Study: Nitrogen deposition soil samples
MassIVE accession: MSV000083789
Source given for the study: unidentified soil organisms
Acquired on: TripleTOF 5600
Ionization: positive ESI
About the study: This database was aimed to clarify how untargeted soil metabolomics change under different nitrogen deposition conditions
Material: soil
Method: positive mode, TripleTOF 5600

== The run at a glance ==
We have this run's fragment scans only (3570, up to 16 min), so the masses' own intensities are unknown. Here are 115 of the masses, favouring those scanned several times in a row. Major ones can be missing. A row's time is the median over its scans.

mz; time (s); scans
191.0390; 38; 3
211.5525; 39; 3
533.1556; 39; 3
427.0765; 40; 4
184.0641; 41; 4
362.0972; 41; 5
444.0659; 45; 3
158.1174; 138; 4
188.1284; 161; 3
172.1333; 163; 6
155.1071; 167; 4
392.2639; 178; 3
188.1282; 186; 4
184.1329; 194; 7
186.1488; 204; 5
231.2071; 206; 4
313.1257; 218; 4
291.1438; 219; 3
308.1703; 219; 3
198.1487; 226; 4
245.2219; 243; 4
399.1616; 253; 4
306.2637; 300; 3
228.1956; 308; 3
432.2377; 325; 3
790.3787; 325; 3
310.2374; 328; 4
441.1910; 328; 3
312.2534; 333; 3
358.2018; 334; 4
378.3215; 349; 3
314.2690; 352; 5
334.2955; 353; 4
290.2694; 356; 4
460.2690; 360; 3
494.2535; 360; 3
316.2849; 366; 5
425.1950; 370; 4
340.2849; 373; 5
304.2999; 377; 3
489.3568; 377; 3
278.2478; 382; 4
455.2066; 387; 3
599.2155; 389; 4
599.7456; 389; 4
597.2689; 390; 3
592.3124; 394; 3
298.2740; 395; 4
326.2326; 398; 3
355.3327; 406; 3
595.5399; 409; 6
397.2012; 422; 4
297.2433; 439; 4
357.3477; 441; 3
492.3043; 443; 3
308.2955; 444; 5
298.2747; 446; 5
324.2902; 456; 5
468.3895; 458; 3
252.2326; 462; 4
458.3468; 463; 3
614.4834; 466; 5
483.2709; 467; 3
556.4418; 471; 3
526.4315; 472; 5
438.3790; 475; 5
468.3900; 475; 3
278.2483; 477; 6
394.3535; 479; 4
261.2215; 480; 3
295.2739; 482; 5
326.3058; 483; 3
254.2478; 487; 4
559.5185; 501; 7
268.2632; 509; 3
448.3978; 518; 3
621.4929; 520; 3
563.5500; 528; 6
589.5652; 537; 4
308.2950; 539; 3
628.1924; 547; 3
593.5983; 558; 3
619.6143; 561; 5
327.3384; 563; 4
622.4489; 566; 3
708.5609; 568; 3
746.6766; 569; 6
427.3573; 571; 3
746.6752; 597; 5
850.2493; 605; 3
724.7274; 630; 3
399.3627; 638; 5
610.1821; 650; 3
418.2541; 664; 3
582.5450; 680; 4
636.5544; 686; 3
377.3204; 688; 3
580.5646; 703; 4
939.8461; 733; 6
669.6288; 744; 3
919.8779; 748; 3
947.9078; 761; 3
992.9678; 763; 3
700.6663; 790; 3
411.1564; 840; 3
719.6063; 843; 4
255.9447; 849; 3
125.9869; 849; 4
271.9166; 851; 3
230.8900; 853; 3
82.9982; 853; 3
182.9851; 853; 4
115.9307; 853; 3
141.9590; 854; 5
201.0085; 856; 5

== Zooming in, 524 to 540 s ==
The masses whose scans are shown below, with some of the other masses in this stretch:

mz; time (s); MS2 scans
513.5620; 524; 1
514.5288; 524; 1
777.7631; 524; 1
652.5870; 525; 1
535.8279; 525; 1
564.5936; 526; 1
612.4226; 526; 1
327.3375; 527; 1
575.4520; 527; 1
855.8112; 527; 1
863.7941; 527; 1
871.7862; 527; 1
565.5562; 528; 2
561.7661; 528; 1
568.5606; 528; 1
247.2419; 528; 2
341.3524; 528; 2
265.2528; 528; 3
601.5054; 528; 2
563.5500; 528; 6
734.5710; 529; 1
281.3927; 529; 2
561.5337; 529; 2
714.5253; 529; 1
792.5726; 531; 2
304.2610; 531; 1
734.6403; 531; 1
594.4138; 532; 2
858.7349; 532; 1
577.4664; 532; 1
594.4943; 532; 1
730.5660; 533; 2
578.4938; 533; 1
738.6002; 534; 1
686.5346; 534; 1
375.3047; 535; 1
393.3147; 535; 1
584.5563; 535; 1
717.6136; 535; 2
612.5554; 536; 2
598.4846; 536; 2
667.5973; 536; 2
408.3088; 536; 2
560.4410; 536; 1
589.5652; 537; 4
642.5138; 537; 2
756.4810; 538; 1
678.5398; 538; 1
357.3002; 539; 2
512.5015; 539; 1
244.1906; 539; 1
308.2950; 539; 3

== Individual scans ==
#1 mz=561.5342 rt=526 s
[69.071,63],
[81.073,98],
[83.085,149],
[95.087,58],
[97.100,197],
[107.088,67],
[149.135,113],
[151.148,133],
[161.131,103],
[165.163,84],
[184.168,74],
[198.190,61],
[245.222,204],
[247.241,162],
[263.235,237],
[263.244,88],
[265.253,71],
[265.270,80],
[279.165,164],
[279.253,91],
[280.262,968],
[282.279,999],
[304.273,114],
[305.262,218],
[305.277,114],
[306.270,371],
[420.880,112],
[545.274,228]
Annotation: Small ions: 151.148 C11H19+, 97.100 C7H13+, 95.087 C7H11+, 83.085 C6H11+, 69.071 C5H9+.

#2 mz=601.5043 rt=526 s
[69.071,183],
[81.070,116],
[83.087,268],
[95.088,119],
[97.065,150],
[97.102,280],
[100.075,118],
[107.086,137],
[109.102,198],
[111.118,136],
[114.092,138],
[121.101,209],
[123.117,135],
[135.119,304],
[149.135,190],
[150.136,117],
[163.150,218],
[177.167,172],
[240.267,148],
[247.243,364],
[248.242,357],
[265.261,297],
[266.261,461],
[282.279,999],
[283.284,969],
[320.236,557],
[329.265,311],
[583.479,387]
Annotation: Best ion formula, uncertain: C36H70KN2O2+. Another ion of the same compound would help confirm this. Estimated probability 0.68.
Peaks: m/z 282.279 C18H36NO+ | m/z 247.243 C18H31+ | m/z 240.267 C16H34N+ | m/z 123.117 C9H15+ | m/z 121.101 C9H13+ | m/z 114.092 C6H12NO+ | m/z 111.118 C8H15+ | m/z 109.102 C8H13+ | m/z 107.086 C8H11+ | m/z 100.075 C5H10NO+ | m/z 97.102 C7H13+ | m/z 97.065 C6H9O+ | m/z 83.087 C6H11+ | m/z 81.070 C6H9+ | m/z 69.071 C5H9+

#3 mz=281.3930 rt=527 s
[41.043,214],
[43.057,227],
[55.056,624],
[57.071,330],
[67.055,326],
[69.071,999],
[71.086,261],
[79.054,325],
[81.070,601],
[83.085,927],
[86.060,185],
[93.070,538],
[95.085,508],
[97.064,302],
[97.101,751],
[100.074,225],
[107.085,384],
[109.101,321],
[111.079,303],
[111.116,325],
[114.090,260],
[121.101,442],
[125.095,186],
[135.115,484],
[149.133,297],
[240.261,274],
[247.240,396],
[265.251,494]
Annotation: Small ions: 81.070 C6H9+, 79.054 C6H7+, 71.086 C5H11+, 69.071 C5H9+, 67.055 C5H7+, 57.071 C4H9+.

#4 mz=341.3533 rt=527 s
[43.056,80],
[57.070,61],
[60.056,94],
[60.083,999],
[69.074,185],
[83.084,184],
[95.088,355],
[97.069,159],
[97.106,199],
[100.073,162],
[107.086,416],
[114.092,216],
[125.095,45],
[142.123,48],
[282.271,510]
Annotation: Ion C21H45N2O+, likely [M+H]+ of C21H44N2O; structure open. Some main peaks are unassigned, so the spectrum may be mixed.

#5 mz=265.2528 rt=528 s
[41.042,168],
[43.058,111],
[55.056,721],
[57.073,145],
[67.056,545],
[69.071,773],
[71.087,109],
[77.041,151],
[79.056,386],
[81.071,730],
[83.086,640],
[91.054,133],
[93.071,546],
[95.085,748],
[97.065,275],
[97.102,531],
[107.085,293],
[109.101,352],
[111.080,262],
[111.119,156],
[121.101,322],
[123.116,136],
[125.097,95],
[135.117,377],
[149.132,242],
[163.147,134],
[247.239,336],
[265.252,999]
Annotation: Ion formula C18H33O+; adduct and structure open. Estimated probability 1.00. Class: Fatty Acyls.
Peaks: m/z 265.252 C18H33O+ (precursor) | m/z 163.147 C12H19+ | m/z 149.132 C11H17+ | m/z 135.117 C10H15+ | m/z 125.097 C8H13O+ | m/z 123.116 C9H15+ | m/z 121.101 C9H13+ | m/z 111.080 C7H11O+ | m/z 109.101 C8H13+ | m/z 107.085 C8H11+ | m/z 97.102 C7H13+ | m/z 97.065 C6H9O+ | m/z 95.085 C7H11+ | m/z 93.071 C7H9+ | m/z 91.054 C7H7+ | m/z 83.086 C6H11+ | m/z 81.071 C6H9+ | m/z 79.056 C6H7+

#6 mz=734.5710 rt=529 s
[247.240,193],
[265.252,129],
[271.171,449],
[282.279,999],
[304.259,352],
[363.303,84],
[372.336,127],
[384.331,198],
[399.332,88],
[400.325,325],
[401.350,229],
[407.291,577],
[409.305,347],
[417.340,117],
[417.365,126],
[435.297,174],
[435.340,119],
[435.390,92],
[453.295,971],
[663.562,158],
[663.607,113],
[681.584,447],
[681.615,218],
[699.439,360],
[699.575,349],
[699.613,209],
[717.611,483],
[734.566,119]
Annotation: Best ion formula, uncertain: C40H81NO8P+. Estimated probability 0.61.
Chance of each structure for C40H80NO8P [M+H]+: CCCCCCCCCCCCCCCCCCC(=O)OCC(O)COP(=O)(O)OCCNC(=O)CCCCCCCCCCCCCCC (0.06) | CCCCCCCCCCCCCCCC(=O)NCCOP(=O)(O)OCC(COCCCCCCCCCCC(C)C)OC(=O)CCCCC (0.06) | CCCCCCCCCCCCCCCC(=O)NCCOP(=O)(O)OCC(COCCCCCCCCCCCCCCC(C)C)OC(C)=O (0.05) | CCCCCCCCCCCCCCCC(=O)NCCOP(=O)(O)OCC(COCCCCCCCCCCCCC(C)C)OC(=O)CCC (0.03) | none of these (0.80)
Peaks: m/z 734.566 C40H81NO8P+ (precursor) | m/z 453.295 C22H46O7P+ | m/z 407.291 C21H44O5P+ | m/z 282.279 C18H36NO+ | m/z 271.171 C18H23O2+ | m/z 265.252 C18H33O+

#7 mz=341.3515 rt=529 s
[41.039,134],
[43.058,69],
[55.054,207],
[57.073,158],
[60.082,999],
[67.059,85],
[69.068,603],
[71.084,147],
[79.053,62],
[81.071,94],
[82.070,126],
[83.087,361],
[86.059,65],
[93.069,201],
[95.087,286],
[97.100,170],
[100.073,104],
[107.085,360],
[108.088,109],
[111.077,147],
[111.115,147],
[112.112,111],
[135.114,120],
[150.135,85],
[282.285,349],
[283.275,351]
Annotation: Ion C21H45N2O+, likely [M+H]+ of C21H44N2O; structure open.

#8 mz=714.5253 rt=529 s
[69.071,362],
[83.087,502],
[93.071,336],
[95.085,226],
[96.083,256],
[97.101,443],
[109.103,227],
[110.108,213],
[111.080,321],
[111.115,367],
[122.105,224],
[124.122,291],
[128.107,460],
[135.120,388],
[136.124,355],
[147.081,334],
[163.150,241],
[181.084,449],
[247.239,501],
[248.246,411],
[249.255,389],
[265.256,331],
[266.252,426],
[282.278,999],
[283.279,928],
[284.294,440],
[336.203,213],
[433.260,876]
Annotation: Small ions: 97.101 C7H13+, 93.071 C7H9+, 83.087 C6H11+, 69.071 C5H9+.

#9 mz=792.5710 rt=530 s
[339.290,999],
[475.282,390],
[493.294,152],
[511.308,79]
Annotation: Best ion formula, uncertain: C42H83NO10P+.
Peaks: m/z 493.294 C24H46O8P+ | m/z 475.282 C24H44O7P+ | m/z 339.290 C21H39O3+

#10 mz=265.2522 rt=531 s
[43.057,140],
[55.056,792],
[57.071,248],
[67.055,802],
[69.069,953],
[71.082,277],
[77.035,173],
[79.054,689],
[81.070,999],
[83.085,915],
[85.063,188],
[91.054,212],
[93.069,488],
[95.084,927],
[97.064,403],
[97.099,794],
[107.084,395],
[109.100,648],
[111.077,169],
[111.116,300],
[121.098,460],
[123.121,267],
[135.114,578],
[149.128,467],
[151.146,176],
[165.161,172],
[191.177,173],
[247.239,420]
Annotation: Candidate ion formulas, none certain: C18H33O+, score 0.90. If C18H33O+: assigned ions: 111.116 C8H15+, 97.064 C6H9O+, 95.084 C7H11+, 93.069 C7H9+, 91.054 C7H7+, 83.085 C6H11+, 81.070 C6H9+, 79.054 C6H7+, 69.069 C5H9+, 67.055 C5H7+, 57.071 C4H9+.

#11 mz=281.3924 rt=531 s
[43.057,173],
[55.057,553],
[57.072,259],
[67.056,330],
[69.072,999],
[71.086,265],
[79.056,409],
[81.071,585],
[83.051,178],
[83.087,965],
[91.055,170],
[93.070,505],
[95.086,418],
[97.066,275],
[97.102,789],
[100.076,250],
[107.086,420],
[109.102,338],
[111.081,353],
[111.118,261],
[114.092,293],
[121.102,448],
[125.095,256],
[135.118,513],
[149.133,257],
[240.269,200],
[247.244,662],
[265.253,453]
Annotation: Small ions: 81.071 C6H9+, 71.086 C5H11+.

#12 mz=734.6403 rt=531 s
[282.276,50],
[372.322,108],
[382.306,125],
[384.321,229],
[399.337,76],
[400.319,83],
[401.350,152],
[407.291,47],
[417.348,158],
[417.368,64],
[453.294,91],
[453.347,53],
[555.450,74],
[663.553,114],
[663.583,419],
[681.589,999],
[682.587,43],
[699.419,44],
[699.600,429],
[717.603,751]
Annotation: Best ion formula, uncertain: C44H84N3O5+. Another ion of the same compound would help confirm this. Estimated probability 0.77.
Peaks: m/z 699.600 C44H79N2O4+ | m/z 682.587 C43H76N3O3+ | m/z 681.589 C44H77N2O3+ | m/z 663.583 C44H75N2O2+ | m/z 417.368 C23H49N2O4+ | m/z 417.348 C26H45N2O2+ | m/z 407.291 C23H39N2O4+ | m/z 399.337 C26H43N2O+ | m/z 384.321 C21H42N3O3+ | m/z 382.306 C21H40N3O3+ | m/z 372.322 C20H42N3O3+

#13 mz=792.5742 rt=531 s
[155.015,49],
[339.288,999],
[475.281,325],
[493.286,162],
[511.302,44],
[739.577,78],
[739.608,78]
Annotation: Best ion formula, uncertain: C42H83NO10P+.
Peaks: m/z 511.302 C24H48O9P+ | m/z 475.281 C24H44O7P+ | m/z 339.288 C21H39O3+

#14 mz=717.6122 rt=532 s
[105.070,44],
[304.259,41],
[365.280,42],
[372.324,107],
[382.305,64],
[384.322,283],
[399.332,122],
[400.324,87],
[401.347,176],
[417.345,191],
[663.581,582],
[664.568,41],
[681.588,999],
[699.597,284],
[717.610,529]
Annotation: Ion C44H81N2O5+, likely [M+H]+ of C44H80N2O5; structure open. Estimated probability 0.73.
Peaks: m/z 717.610 C44H81N2O5+ (precursor) | m/z 681.588 C44H77N2O3+ | m/z 664.568 C44H74NO3+ | m/z 663.581 C44H75N2O2+ | m/z 400.324 C26H42NO2+ | m/z 372.324 C25H42NO+ | m/z 365.280 C21H37N2O3+ | m/z 105.070 C8H9+

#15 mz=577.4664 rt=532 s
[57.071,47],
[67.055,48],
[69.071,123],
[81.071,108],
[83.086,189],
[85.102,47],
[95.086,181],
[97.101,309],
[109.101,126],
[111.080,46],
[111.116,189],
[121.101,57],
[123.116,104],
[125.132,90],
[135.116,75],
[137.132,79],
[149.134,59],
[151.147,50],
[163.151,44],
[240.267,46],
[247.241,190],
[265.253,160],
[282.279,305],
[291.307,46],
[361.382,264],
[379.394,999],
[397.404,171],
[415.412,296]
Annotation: [M+H]+ of C32H64O8; probably CC(O)CCCCCCCCCCCCCCCCCCCCCC(O)CCOC1OC(CO)C(O)C(O)C1O or a near isomer. Estimated probability 0.86. Class: Fatty Acyls.
Chance of each structure for C32H64O8 [M+H]+: CC(O)CCCCCCCCCCCCCCCCCCCCCC(O)CCOC1OC(CO)C(O)C(O)C1O (0.41) | none of these (0.59)
Peaks: m/z 415.412 C26H55O3+ | m/z 397.404 C26H53O2+ | m/z 379.394 C26H51O+ | m/z 291.307 C21H39+ | m/z 265.253 C18H33O+ | m/z 247.241 C18H31+ | m/z 151.147 C11H19+ | m/z 149.134 C11H17+ | m/z 137.132 C10H17+ | m/z 135.116 C10H15+ | m/z 125.132 C9H17+ | m/z 123.116 C9H15+ | m/z 121.101 C9H13+ | m/z 111.116 C8H15+ | m/z 111.080 C7H11O+ | m/z 109.101 C8H13+ | m/z 97.101 C7H13+ | m/z 95.086 C7H11+ | m/z 85.102 C6H13+ | m/z 83.086 C6H11+ | m/z 81.071 C6H9+ | m/z 69.071 C5H9+ | m/z 67.055 C5H7+ | m/z 57.071 C4H9+

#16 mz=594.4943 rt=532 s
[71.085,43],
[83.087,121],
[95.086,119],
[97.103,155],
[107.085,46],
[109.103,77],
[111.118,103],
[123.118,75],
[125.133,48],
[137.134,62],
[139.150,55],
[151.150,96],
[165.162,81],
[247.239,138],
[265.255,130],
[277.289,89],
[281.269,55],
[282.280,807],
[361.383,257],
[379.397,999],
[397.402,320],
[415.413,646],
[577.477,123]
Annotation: Elutes with scan 15, and the two masses fit one molecule, C32H64O8, as [M+H]+ there and [M+NH4]+ here. The ion is then C32H68NO8+.
Peaks: m/z 415.413 C26H55O3+ | m/z 397.402 C26H53O2+ | m/z 282.280 C18H36NO+ | m/z 277.289 C20H37+ | m/z 139.150 C10H19+ | m/z 137.134 C10H17+ | m/z 125.133 C9H17+ | m/z 123.118 C9H15+ | m/z 111.118 C8H15+ | m/z 109.103 C8H13+ | m/z 107.085 C8H11+ | m/z 97.103 C7H13+ | m/z 95.086 C7H11+ | m/z 71.085 C5H11+

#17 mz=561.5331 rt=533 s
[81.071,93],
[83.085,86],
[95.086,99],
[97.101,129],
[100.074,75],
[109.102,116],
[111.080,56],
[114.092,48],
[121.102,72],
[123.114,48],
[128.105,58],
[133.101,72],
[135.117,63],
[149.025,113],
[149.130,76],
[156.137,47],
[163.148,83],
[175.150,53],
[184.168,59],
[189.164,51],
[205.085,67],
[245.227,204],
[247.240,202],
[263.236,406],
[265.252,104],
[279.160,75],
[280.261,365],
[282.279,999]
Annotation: Small ions: 163.148 C12H19+, 135.117 C10H15+, 133.101 C10H13+, 121.102 C9H13+, 109.102 C8H13+, 97.101 C7H13+, 95.086 C7H11+, 83.085 C6H11+, 81.071 C6H9+.

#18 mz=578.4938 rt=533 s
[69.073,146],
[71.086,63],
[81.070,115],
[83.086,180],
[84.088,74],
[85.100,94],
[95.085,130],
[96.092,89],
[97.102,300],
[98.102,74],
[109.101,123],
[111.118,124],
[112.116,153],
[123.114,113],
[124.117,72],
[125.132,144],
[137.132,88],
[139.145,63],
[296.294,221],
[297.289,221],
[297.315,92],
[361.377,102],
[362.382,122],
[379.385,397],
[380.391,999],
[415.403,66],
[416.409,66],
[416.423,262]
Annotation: Candidate ion formulas, none certain: C39H64NO2+, score 0.65. If C39H64NO2+: assigned ions: 416.423 C29H54N+, 380.391 C25H50NO+, 297.315 C20H41O+, 296.294 C19H38NO+, 137.132 C10H17+, 125.132 C9H17+, 111.118 C8H15+, 109.101 C8H13+, 97.102 C7H13+, 95.085 C7H11+, 85.100 C6H13+, 83.086 C6H11+, 81.070 C6H9+, 71.086 C5H11+.

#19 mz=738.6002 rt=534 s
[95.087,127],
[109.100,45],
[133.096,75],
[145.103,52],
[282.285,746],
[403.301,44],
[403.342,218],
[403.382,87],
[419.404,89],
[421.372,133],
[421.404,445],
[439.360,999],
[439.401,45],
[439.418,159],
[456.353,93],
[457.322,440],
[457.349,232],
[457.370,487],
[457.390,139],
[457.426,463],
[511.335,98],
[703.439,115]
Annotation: Small ions: 133.096 C5H13N2O2+, 95.087 C7H11+.

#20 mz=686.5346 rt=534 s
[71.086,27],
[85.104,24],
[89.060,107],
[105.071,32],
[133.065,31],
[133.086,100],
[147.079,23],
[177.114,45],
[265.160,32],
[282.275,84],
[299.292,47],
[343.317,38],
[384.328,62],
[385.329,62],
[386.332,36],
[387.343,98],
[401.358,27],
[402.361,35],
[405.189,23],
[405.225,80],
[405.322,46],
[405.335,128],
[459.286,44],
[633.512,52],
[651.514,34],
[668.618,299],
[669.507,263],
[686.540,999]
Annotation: Neutral losses: NH3 to 669.507. Small ions: 105.071 C8H9+, 89.060 C4H9O2+, 71.086 C5H11+. Commonly read as 89.060 (polyethylene glycol unit), though other structures fit.

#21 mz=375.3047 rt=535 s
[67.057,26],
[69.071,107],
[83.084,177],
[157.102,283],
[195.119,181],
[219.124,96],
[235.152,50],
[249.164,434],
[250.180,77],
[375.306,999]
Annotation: Best ion formula, uncertain: C28H39+. Another ion of the same compound would help confirm this. Estimated probability 0.78.
Peaks: m/z 375.306 C28H39+ (precursor) | m/z 249.164 C19H21+ | m/z 157.102 C12H13+ | m/z 69.071 C5H9+

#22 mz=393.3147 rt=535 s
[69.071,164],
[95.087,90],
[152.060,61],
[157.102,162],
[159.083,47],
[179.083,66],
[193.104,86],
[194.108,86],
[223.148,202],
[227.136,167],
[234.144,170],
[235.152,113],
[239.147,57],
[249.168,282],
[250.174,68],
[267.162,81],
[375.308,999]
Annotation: Best ion formula, uncertain: C28H41O+. A better scan would help confirm this.

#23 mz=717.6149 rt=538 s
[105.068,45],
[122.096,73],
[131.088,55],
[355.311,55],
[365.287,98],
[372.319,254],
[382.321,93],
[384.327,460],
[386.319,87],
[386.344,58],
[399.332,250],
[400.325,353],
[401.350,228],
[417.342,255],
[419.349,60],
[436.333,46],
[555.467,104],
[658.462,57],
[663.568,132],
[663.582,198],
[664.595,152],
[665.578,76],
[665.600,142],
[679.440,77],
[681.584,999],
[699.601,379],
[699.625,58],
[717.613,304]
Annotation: Best ion formula, uncertain: C44H81N2O5+. Estimated probability 0.82.
Peaks: m/z 717.613 C44H81N2O5+ (precursor) | m/z 699.601 C44H79N2O4+ | m/z 665.578 C40H77N2O5+ | m/z 663.582 C44H75N2O2+ | m/z 663.568 C40H75N2O5+ | m/z 400.325 C26H42NO2+ | m/z 386.344 C26H44NO+ | m/z 384.327 C26H42NO+ | m/z 365.287 C26H37O+ | m/z 355.311 C24H39N2+ | m/z 122.096 C8H12N+

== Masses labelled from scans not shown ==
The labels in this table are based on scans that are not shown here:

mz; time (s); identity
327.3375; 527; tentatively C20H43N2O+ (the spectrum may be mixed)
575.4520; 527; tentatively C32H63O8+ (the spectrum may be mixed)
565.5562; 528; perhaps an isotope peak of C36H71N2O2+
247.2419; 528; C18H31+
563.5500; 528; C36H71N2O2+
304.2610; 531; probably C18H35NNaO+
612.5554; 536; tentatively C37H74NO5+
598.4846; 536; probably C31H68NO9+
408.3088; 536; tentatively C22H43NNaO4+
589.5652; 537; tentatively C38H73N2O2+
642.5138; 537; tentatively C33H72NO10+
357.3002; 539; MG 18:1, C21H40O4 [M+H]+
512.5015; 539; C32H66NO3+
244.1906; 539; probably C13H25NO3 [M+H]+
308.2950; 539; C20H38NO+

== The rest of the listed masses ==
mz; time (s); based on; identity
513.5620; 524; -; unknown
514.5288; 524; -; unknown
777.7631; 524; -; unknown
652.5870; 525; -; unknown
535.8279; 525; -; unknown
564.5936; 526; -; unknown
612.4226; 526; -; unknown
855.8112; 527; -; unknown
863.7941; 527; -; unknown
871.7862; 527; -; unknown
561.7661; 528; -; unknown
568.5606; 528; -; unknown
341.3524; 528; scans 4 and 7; probably C21H44N2O [M+H]+ (the spectrum may be mixed)
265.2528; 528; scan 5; C18H33O+
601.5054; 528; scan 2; tentatively C36H70KN2O2+
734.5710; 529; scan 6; tentatively C40H81NO8P+
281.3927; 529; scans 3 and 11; unknown
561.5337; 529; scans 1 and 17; unknown
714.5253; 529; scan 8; unknown
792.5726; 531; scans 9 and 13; tentatively C42H83NO10P+
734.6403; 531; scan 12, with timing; probably [M+NH4]+ of the molecule that gives 717.6136 (C44H80N2O5)
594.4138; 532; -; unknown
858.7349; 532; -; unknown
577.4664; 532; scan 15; likely CC(O)CCCCCCCCCCCCCCCCCCCCCC(O)CCOC1OC(CO)C(O)C(O)C1O or an isomer, C32H64O8 [M+H]+
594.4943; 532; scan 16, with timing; probably [M+NH4]+ of the molecule that gives 577.4664 (C32H64O8)
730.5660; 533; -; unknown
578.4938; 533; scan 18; unknown
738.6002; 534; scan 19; unknown
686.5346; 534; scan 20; unknown
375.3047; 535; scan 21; tentatively C28H39+
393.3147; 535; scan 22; tentatively C28H41O+
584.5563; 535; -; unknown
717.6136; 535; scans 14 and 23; probably C44H80N2O5 [M+H]+
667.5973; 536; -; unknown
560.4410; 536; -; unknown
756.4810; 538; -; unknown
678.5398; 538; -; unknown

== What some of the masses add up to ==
- At 532 s, 2 masses probably come from one molecule, likely CC(O)CCCCCCCCCCCCCCCCCCCCCC(O)CCOC1OC(CO)C(O)C(O)C1O or an isomer (C32H64O8): 577.4664 [M+H]+ and 594.4943 [M+NH4]+.
- At 535 s, 2 masses probably come from one molecule, C44H80N2O5: 717.6136 [M+H]+ and 734.6403 [M+NH4]+.